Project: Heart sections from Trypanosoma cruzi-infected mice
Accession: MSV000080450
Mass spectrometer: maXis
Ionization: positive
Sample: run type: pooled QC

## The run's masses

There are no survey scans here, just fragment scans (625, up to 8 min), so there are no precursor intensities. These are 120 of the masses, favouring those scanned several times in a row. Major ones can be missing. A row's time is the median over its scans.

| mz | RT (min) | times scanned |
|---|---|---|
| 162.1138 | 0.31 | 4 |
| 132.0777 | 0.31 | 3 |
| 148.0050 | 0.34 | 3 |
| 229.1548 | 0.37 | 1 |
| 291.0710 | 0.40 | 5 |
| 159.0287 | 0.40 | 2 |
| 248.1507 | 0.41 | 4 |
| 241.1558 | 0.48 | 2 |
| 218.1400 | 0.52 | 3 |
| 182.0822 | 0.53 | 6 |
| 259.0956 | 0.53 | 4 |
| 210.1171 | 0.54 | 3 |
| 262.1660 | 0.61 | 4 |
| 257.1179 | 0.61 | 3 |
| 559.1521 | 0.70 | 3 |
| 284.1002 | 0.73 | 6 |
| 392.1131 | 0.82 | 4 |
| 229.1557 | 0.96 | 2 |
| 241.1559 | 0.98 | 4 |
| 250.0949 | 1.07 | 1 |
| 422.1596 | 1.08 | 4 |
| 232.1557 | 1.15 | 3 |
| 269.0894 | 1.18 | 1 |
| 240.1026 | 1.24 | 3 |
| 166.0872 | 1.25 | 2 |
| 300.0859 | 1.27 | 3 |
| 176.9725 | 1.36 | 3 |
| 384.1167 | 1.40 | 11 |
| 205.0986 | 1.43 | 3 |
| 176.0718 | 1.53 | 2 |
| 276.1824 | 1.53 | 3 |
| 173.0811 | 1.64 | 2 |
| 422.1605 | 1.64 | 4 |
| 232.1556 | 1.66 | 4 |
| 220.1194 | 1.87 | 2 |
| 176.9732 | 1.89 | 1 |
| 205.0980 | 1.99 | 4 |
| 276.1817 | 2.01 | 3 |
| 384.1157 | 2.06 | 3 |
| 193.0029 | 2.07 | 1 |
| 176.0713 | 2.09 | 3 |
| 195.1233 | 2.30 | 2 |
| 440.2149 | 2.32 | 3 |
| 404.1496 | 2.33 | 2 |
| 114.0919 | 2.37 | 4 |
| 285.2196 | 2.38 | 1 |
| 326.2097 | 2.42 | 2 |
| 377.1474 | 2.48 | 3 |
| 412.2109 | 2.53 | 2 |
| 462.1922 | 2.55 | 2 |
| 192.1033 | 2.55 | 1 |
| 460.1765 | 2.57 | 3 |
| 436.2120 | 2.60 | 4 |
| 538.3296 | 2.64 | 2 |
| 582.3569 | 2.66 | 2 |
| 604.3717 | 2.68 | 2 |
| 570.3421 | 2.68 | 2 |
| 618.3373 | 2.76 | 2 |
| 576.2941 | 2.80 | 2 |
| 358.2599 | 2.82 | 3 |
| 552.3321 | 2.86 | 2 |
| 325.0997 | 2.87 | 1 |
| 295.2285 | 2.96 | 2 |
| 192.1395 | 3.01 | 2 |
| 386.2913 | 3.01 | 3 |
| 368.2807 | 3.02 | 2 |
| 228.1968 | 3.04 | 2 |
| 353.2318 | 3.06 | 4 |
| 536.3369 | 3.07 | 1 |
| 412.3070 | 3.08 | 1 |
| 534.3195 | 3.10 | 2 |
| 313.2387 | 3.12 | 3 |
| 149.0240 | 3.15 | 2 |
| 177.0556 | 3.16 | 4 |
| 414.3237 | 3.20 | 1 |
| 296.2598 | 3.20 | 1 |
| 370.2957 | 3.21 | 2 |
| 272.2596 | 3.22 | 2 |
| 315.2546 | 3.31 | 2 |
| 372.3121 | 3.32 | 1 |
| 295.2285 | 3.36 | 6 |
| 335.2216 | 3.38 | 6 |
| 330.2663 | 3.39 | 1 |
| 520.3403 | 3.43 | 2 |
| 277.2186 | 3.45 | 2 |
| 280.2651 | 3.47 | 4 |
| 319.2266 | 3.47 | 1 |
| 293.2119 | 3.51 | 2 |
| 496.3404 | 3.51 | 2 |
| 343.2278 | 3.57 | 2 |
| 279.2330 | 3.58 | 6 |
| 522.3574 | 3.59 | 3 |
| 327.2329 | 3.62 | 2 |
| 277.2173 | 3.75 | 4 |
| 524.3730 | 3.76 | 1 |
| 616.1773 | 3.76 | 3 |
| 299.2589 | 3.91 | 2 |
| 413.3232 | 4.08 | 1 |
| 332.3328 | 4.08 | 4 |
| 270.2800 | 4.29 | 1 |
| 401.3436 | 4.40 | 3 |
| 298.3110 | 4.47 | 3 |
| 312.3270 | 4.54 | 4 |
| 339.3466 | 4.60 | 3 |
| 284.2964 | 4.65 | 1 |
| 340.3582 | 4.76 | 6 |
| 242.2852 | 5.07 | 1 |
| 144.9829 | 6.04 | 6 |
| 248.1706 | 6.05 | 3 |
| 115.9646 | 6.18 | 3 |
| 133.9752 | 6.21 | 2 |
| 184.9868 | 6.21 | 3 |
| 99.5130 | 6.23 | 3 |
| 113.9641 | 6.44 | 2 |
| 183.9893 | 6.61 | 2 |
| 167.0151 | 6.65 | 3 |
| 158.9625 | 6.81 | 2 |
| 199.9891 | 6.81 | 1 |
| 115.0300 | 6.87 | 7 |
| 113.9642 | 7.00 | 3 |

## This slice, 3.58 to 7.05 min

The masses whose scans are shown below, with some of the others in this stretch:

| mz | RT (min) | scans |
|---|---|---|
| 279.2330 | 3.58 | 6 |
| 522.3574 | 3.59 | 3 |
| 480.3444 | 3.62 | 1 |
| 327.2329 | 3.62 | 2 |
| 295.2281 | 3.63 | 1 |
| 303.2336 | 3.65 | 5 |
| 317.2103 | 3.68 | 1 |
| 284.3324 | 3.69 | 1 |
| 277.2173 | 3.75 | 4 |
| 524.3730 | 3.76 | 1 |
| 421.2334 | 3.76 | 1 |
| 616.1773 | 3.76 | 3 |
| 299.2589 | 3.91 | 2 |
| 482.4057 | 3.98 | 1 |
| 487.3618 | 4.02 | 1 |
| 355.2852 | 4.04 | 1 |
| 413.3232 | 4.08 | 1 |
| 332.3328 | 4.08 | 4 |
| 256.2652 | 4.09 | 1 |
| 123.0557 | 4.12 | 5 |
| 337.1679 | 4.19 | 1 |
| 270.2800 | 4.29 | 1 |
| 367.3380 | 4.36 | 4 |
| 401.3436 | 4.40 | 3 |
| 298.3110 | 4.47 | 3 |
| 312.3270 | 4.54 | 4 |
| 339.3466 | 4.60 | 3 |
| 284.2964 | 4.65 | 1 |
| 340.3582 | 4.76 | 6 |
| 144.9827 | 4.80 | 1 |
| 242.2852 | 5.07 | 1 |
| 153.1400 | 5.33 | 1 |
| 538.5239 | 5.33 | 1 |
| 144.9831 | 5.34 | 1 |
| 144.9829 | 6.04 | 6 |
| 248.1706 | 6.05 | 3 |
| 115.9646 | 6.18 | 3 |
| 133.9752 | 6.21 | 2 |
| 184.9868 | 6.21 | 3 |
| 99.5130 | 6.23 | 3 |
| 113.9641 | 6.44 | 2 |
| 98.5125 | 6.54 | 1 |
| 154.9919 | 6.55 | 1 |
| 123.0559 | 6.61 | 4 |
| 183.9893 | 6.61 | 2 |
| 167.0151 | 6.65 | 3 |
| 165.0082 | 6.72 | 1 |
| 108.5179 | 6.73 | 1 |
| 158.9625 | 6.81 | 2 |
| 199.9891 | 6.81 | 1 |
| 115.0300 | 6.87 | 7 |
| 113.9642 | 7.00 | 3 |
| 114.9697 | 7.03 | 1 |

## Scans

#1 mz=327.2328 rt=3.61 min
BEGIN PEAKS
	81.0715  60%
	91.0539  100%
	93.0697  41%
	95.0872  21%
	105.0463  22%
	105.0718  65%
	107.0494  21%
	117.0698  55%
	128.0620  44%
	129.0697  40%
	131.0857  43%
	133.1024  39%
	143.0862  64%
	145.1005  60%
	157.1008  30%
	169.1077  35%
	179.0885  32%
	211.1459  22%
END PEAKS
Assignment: Tentative composition C22H31O2+. Estimated probability 0.90.
Assigned peaks:
91.0539 C7H7+
93.0697 C7H9+
107.0494 C7H7O+
117.0698 C9H9+
129.0697 C10H9+
131.0857 C10H11+
133.1024 C10H13+
143.0862 C11H11+
145.1005 C11H13+
157.1008 C12H13+

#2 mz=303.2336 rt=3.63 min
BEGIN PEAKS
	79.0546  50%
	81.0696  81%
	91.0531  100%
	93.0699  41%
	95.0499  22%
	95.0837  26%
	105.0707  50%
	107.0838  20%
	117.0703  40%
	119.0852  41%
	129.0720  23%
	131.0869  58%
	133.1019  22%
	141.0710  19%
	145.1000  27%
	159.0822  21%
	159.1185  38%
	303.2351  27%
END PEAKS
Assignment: The ion is C20H31O2+. Estimated probability 1.00.
Assigned peaks:
79.0546 C6H7+
81.0696 C6H9+
91.0531 C7H7+
93.0699 C7H9+
95.0499 C6H7O+
105.0707 C8H9+
117.0703 C9H9+
119.0852 C9H11+
131.0869 C10H11+
133.1019 C10H13+
141.0710 C11H9+
159.1185 C12H15+
303.2351 C20H31O2+ (precursor)

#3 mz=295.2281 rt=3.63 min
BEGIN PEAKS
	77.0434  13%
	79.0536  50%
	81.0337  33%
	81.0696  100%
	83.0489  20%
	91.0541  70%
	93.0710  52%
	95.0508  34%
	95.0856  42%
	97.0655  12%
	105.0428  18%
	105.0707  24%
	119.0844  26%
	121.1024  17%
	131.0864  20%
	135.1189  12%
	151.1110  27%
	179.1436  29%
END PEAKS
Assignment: The ion is C18H31O3+. A better scan would help confirm this. Estimated probability 0.97.
Assigned peaks:
79.0536 C6H7+
81.0337 C5H5O+
81.0696 C6H9+
83.0489 C5H7O+
91.0541 C7H7+
93.0710 C7H9+
95.0856 C7H11+
97.0655 C6H9O+
105.0707 C8H9+
119.0844 C9H11+
121.1024 C9H13+
131.0864 C10H11+
151.1110 C10H15O+
179.1436 C12H19O+

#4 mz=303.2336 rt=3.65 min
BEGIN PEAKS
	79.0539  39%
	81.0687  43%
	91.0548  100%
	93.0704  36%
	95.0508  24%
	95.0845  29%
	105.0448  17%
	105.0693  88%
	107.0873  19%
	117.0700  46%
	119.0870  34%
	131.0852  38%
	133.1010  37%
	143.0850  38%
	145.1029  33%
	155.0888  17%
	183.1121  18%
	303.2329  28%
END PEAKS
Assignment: The ion is C20H31O2+. Estimated probability 1.00.
Assigned peaks:
79.0539 C6H7+
81.0687 C6H9+
91.0548 C7H7+
93.0704 C7H9+
95.0845 C7H11+
105.0693 C8H9+
117.0700 C9H9+
119.0870 C9H11+
131.0852 C10H11+
133.1010 C10H13+
143.0850 C11H11+
303.2329 C20H31O2+ (precursor)

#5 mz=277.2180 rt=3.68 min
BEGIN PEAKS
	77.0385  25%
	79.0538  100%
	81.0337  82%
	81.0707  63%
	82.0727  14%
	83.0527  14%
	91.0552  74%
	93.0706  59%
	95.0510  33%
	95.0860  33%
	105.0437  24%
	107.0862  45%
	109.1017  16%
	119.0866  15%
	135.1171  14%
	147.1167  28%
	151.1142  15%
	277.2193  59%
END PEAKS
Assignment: The ion is C18H29O2+. Estimated probability 1.00.
Assigned peaks:
77.0385 C6H5+
79.0538 C6H7+
81.0337 C5H5O+
81.0707 C6H9+
91.0552 C7H7+
93.0706 C7H9+
95.0860 C7H11+
107.0862 C8H11+
109.1017 C8H13+
119.0866 C9H11+
135.1171 C10H15+
147.1167 C11H15+
277.2193 C18H29O2+ (precursor)

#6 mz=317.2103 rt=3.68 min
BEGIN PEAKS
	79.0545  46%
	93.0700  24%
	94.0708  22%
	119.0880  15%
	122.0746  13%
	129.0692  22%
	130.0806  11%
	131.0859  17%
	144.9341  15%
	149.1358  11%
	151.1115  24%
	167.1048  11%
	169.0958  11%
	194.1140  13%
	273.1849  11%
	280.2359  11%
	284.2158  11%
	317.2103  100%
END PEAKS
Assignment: Tentative composition C20H29O3+.

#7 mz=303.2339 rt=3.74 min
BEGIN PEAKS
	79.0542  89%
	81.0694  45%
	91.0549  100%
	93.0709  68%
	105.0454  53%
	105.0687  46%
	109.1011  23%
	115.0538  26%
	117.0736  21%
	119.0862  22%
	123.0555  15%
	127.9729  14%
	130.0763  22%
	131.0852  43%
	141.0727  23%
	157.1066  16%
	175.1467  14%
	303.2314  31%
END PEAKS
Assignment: The ion is C20H31O2+. Estimated probability 1.00.
Chance of each structure for C20H30O2 [M+H]+:
Methyl-1-testosterone, CC12C=CC(=O)CC1CCC1C2CCC2(C)C1CCC2(C)O (0.04)
Norethandrolone, CCC1(O)CCC2C3CCC4=CC(=O)CCC4C3CCC21C (0.04)
other (0.92)
Assigned peaks:
79.0542 C6H7+
81.0694 C6H9+
91.0549 C7H7+
93.0709 C7H9+
109.1011 C8H13+
115.0538 C9H7+
119.0862 C9H11+
131.0852 C10H11+
303.2314 C20H31O2+ (precursor)

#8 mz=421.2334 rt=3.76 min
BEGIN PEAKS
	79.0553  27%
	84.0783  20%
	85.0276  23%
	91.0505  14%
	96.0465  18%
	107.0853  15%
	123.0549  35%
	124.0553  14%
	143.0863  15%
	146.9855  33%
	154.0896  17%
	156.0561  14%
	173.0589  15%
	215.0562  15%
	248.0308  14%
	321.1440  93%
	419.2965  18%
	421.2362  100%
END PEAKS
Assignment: [M+Na]+ of C18H39O7P; best candidate, uncertain: Tri(butoxyethyl)phosphate, CCCCOCCOP(=O)(OCCOCCCC)OCCOCCCC.

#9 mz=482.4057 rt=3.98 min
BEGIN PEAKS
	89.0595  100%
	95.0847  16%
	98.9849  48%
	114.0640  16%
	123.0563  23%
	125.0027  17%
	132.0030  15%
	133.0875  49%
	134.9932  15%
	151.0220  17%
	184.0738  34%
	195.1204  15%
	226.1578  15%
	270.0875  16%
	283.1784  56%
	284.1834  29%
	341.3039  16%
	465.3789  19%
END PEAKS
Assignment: Mass differences fit NH3 to 465.3789. Fragments with one fitting formula: 89.0595 C4H9O2+. Often a marker: 89.0595 (polyethylene glycol unit); isomers are possible.

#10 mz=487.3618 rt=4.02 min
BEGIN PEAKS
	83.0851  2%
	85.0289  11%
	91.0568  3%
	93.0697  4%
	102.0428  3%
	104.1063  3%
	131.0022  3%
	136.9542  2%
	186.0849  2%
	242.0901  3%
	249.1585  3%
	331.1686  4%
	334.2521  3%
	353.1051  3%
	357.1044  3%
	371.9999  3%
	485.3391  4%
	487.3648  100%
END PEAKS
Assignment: Fragments with one fitting formula: 104.1063 C5H14NO+, 85.0289 C4H5O2+, 83.0851 C6H11+. Often a marker: 104.1063 (choline); isomers are possible.

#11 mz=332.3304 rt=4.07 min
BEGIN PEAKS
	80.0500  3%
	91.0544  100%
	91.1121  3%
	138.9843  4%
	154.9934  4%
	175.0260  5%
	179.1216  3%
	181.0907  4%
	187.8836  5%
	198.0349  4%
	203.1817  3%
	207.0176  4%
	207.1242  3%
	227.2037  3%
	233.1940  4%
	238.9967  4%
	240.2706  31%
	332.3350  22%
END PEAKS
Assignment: [M]+ of C23H42N; a weak lead is Benzyl-dimethyl-tetradecylammonium, CCCCCCCCCCCCCC[N+](C)(C)Cc1ccccc1 or something close to it. Estimated probability 0.56.
Assigned peaks:
91.0544 C7H7+
240.2706 C16H34N+
332.3350 C23H42N+ (precursor)

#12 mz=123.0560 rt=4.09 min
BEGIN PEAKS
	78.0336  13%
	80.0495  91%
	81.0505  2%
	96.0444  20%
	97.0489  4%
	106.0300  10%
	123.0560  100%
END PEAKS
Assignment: Best structure, with high confidence: Nicotinamide, NC(=O)c1cccnc1 (C6H6N2O, [M+H]+). Estimated probability 0.91. Class: Pyridines and derivatives.
Chance of each structure for C6H6N2O [M+H]+:
Nicotinamide, NC(=O)c1cccnc1 (0.91)
other (0.09)
Assigned peaks:
78.0336 C5H4N+
80.0495 C5H6N+
96.0444 C5H6NO+
106.0300 C6H4NO+
123.0560 C6H7N2O+ (precursor)

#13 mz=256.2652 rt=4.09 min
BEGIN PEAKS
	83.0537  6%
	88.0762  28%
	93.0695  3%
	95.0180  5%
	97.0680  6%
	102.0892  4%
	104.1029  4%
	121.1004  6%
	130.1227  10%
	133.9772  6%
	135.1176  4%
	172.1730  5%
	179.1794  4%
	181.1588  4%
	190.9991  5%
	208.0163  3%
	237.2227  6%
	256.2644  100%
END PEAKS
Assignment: C16H34NO+; most likely C16H33NO as [M+H]+. No structure assigned.

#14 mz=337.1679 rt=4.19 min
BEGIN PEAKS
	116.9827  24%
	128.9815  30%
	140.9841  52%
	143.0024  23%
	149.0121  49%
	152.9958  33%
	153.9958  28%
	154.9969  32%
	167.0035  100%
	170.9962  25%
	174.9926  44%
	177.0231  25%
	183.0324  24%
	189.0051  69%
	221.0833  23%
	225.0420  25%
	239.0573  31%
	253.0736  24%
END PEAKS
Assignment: Likely metal adduct ion. A better scan would help confirm this. Estimated probability 0.66.

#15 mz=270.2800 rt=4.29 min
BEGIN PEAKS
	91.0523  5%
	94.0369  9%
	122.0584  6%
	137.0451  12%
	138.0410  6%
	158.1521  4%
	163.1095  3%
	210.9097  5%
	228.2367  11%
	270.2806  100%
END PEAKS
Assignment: Tentative composition C17H36NO+. A better scan would help confirm this.

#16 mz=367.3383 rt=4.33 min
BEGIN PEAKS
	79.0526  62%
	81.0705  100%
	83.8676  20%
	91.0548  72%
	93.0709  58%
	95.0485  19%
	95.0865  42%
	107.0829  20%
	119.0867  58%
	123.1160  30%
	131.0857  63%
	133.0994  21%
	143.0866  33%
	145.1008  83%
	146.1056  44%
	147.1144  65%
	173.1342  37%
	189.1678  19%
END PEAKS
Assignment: The ion is C27H43+. Estimated probability 0.92.
Chance of each structure:
cholest-5-ene-3beta,24-diol, CC(C)C(O)CCC(C)C1CCC2C3CC=C4CC(O)CCC4(C)C3CCC12C as [M+H-2H2O]+ (0.07)
CC(C)=CCCC(C)C1CCC2C3CC=C4C=CCCC4(C)C3CCC12C as [M+H]+ (0.06)
4beta-hydroxy-cholesterol (LMST01010014), CC(C)CCCC(C)C1CCC2C3CC=C4C(O)C(O)CCC4(C)C3CCC12C as [M+H-2H2O]+ (0.05)
CC(C)=CC(C)C1CC=C2C3=C(CCC21C)C1(C)CCCC(C)(C)C1CC3 as [M+H]+ (0.03)
other (0.79)
Assigned peaks:
81.0705 C6H9+
91.0548 C7H7+
93.0709 C7H9+
95.0865 C7H11+
119.0867 C9H11+
123.1160 C9H15+
131.0857 C10H11+
143.0866 C11H11+
145.1008 C11H13+
173.1342 C13H17+

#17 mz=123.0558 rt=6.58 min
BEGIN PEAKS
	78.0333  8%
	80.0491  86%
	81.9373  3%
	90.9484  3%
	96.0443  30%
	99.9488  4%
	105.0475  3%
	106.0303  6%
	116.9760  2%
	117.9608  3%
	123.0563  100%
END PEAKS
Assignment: Likely Nicotinamide, NC(=O)c1cccnc1 (C6H6N2O, [M+H]+). Estimated probability 0.89. Class: Pyridines and derivatives.
Chance of each structure for C6H6N2O [M+H]+:
Nicotinamide, NC(=O)c1cccnc1 (0.89)
other (0.11)
Assigned peaks:
78.0333 C5H4N+
80.0491 C5H6N+
96.0443 C5H6NO+
106.0303 C6H4NO+
123.0563 C6H7N2O+ (precursor)

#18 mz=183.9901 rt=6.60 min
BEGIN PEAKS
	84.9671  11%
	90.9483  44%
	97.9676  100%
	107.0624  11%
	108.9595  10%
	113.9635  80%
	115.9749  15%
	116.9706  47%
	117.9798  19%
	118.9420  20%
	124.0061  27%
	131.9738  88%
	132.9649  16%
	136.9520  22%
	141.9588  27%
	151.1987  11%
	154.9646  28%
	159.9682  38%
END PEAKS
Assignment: Likely inorganic or metal-containing ion. Estimated probability 0.80.

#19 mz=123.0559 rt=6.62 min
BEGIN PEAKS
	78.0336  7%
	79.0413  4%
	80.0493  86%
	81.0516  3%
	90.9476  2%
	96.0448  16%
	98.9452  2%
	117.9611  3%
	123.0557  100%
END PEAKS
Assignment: Likely Nicotinamide, NC(=O)c1cccnc1 (C6H6N2O, [M+H]+). Estimated probability 0.89. Class: Pyridines and derivatives.
Chance of each structure for C6H6N2O [M+H]+:
Nicotinamide, NC(=O)c1cccnc1 (0.89)
other (0.11)
Assigned peaks:
78.0336 C5H4N+
80.0493 C5H6N+
96.0448 C5H6NO+
123.0557 C6H7N2O+ (precursor)

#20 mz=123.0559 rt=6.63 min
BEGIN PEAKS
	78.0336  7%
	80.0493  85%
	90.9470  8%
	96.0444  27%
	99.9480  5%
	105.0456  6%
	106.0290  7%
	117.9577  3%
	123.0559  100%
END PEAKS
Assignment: Likely Nicotinamide, NC(=O)c1cccnc1 (C6H6N2O, [M+H]+). Estimated probability 0.86. Class: Pyridines and derivatives.
Chance of each structure for C6H6N2O [M+H]+:
Nicotinamide, NC(=O)c1cccnc1 (0.86)
other (0.14)
Assigned peaks:
78.0336 C5H4N+
80.0493 C5H6N+
96.0444 C5H6NO+
105.0456 C6H5N2+
106.0290 C6H4NO+
123.0559 C6H7N2O+ (precursor)

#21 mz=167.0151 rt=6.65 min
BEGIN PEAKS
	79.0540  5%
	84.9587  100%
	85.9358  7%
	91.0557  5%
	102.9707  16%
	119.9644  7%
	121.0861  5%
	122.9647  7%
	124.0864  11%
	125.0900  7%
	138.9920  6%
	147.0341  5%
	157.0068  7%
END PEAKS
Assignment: Probably not a sample metabolite as such: calcium adduct ion, CaC5H7N2O2+. A better scan would help confirm this. Estimated probability 0.75.

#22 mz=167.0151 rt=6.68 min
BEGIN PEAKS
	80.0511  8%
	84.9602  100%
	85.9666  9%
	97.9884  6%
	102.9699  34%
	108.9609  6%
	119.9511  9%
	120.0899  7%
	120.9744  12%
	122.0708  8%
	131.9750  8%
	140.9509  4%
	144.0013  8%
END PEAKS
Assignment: Likely inorganic or metal-containing ion. Estimated probability 0.80.

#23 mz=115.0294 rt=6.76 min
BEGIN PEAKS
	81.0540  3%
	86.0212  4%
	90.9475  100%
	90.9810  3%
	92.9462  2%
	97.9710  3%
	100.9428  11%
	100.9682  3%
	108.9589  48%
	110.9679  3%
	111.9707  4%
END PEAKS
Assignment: Likely inorganic or metal-containing ion. Estimated probability 0.80.

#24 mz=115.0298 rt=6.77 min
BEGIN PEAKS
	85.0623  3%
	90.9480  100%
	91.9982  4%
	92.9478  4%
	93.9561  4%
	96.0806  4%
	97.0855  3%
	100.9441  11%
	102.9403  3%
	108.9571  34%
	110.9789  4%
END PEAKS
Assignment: Likely inorganic or metal-containing ion. Estimated probability 0.80.

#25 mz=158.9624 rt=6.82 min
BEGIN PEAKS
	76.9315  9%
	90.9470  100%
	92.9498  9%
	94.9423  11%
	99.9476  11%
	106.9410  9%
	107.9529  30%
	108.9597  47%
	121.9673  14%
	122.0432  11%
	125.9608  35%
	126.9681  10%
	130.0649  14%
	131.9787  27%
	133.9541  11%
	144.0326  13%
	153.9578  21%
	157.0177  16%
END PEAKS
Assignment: Likely salt cluster ion. A better scan would help confirm this. Estimated probability 0.76.

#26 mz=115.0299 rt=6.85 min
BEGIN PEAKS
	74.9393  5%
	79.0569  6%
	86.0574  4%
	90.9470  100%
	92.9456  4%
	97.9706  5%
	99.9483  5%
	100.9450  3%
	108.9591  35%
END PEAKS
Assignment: Likely inorganic or metal-containing ion. Estimated probability 0.80.

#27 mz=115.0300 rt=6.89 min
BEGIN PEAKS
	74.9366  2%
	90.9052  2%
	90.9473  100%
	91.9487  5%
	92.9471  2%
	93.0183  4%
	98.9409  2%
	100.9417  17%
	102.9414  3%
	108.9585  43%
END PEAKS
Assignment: Likely inorganic or metal-containing ion. Estimated probability 0.80.

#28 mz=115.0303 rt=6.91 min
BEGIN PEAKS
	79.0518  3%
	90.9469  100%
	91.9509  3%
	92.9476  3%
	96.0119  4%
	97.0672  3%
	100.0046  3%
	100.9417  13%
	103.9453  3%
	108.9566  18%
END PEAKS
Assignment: Likely inorganic or metal-containing ion. Estimated probability 0.80.

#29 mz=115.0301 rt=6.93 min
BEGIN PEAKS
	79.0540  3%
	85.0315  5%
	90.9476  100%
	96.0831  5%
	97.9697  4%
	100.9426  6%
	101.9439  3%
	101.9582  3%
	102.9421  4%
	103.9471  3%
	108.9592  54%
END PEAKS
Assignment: Likely inorganic or metal-containing ion. Estimated probability 0.80.

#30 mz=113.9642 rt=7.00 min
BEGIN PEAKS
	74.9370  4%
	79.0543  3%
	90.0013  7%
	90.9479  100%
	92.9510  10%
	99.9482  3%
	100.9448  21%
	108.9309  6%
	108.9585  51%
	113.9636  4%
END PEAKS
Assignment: Likely inorganic or metal-containing ion. Estimated probability 0.80.

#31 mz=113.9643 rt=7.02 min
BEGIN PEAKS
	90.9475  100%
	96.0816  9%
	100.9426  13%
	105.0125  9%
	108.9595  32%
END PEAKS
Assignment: Probably not a sample metabolite as such: iron adduct ion, FeC2H4NO+. Estimated probability 0.96.

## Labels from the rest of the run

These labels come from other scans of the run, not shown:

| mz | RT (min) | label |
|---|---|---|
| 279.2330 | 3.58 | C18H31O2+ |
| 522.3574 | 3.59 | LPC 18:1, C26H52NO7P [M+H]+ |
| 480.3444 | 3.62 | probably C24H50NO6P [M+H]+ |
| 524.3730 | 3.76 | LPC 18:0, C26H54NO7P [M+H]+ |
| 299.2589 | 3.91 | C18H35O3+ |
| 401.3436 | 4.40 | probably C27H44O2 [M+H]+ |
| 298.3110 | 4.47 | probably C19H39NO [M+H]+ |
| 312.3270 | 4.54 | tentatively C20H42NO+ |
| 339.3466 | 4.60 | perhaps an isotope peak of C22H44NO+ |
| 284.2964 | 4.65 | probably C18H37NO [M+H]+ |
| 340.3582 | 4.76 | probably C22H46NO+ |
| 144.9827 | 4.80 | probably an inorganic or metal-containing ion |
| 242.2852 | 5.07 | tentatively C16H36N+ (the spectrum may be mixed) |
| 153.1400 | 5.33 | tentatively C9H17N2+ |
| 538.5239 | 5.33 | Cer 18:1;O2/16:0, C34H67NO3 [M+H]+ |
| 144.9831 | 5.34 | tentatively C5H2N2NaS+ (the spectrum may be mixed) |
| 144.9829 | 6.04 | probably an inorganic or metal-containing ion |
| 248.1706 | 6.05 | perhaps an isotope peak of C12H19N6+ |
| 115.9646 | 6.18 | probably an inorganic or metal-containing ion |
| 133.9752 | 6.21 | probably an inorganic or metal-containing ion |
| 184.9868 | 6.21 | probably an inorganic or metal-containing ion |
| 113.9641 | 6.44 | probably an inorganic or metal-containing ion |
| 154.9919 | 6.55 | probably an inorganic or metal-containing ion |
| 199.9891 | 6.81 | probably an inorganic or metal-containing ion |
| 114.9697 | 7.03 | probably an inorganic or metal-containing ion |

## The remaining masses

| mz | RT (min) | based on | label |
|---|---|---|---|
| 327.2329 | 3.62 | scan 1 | tentatively C22H31O2+ |
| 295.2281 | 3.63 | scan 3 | probably C18H31O3+ |
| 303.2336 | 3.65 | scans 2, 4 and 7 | C20H31O2+ |
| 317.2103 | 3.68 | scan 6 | tentatively C20H29O3+ |
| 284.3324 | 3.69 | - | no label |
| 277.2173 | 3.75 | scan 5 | C18H29O2+ |
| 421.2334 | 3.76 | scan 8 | tentatively Tri(butoxyethyl)phosphate, C18H39O7P [M+Na]+, usually a lab contaminant |
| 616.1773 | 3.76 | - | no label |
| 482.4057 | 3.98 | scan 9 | no label |
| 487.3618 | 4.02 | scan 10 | no label |
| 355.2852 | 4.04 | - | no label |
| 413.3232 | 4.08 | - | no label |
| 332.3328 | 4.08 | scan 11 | tentatively Benzyl-dimethyl-tetradecylammonium or an isomer, C23H42N [M]+, usually a lab contaminant |
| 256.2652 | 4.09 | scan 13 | probably C16H33NO [M+H]+ |
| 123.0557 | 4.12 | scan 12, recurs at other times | Nicotinamide, C6H6N2O [M+H]+ (perhaps background, or a peak's tail) |
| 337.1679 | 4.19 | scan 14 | probably a metal adduct ion |
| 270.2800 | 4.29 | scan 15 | tentatively C17H36NO+ |
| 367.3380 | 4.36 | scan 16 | C27H43+ |
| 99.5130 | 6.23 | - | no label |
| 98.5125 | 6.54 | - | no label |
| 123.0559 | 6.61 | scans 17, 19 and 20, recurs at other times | likely Nicotinamide, C6H6N2O [M+H]+ (perhaps background, or a peak's tail) |
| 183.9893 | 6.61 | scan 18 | probably an inorganic or metal-containing ion |
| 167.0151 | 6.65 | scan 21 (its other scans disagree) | probably a calcium adduct ion |
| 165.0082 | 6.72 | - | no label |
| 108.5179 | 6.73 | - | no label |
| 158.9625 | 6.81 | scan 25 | probably a salt cluster ion |
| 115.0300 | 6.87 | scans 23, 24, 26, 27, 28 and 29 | probably an inorganic or metal-containing ion |
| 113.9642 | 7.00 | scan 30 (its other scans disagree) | probably an inorganic or metal-containing ion |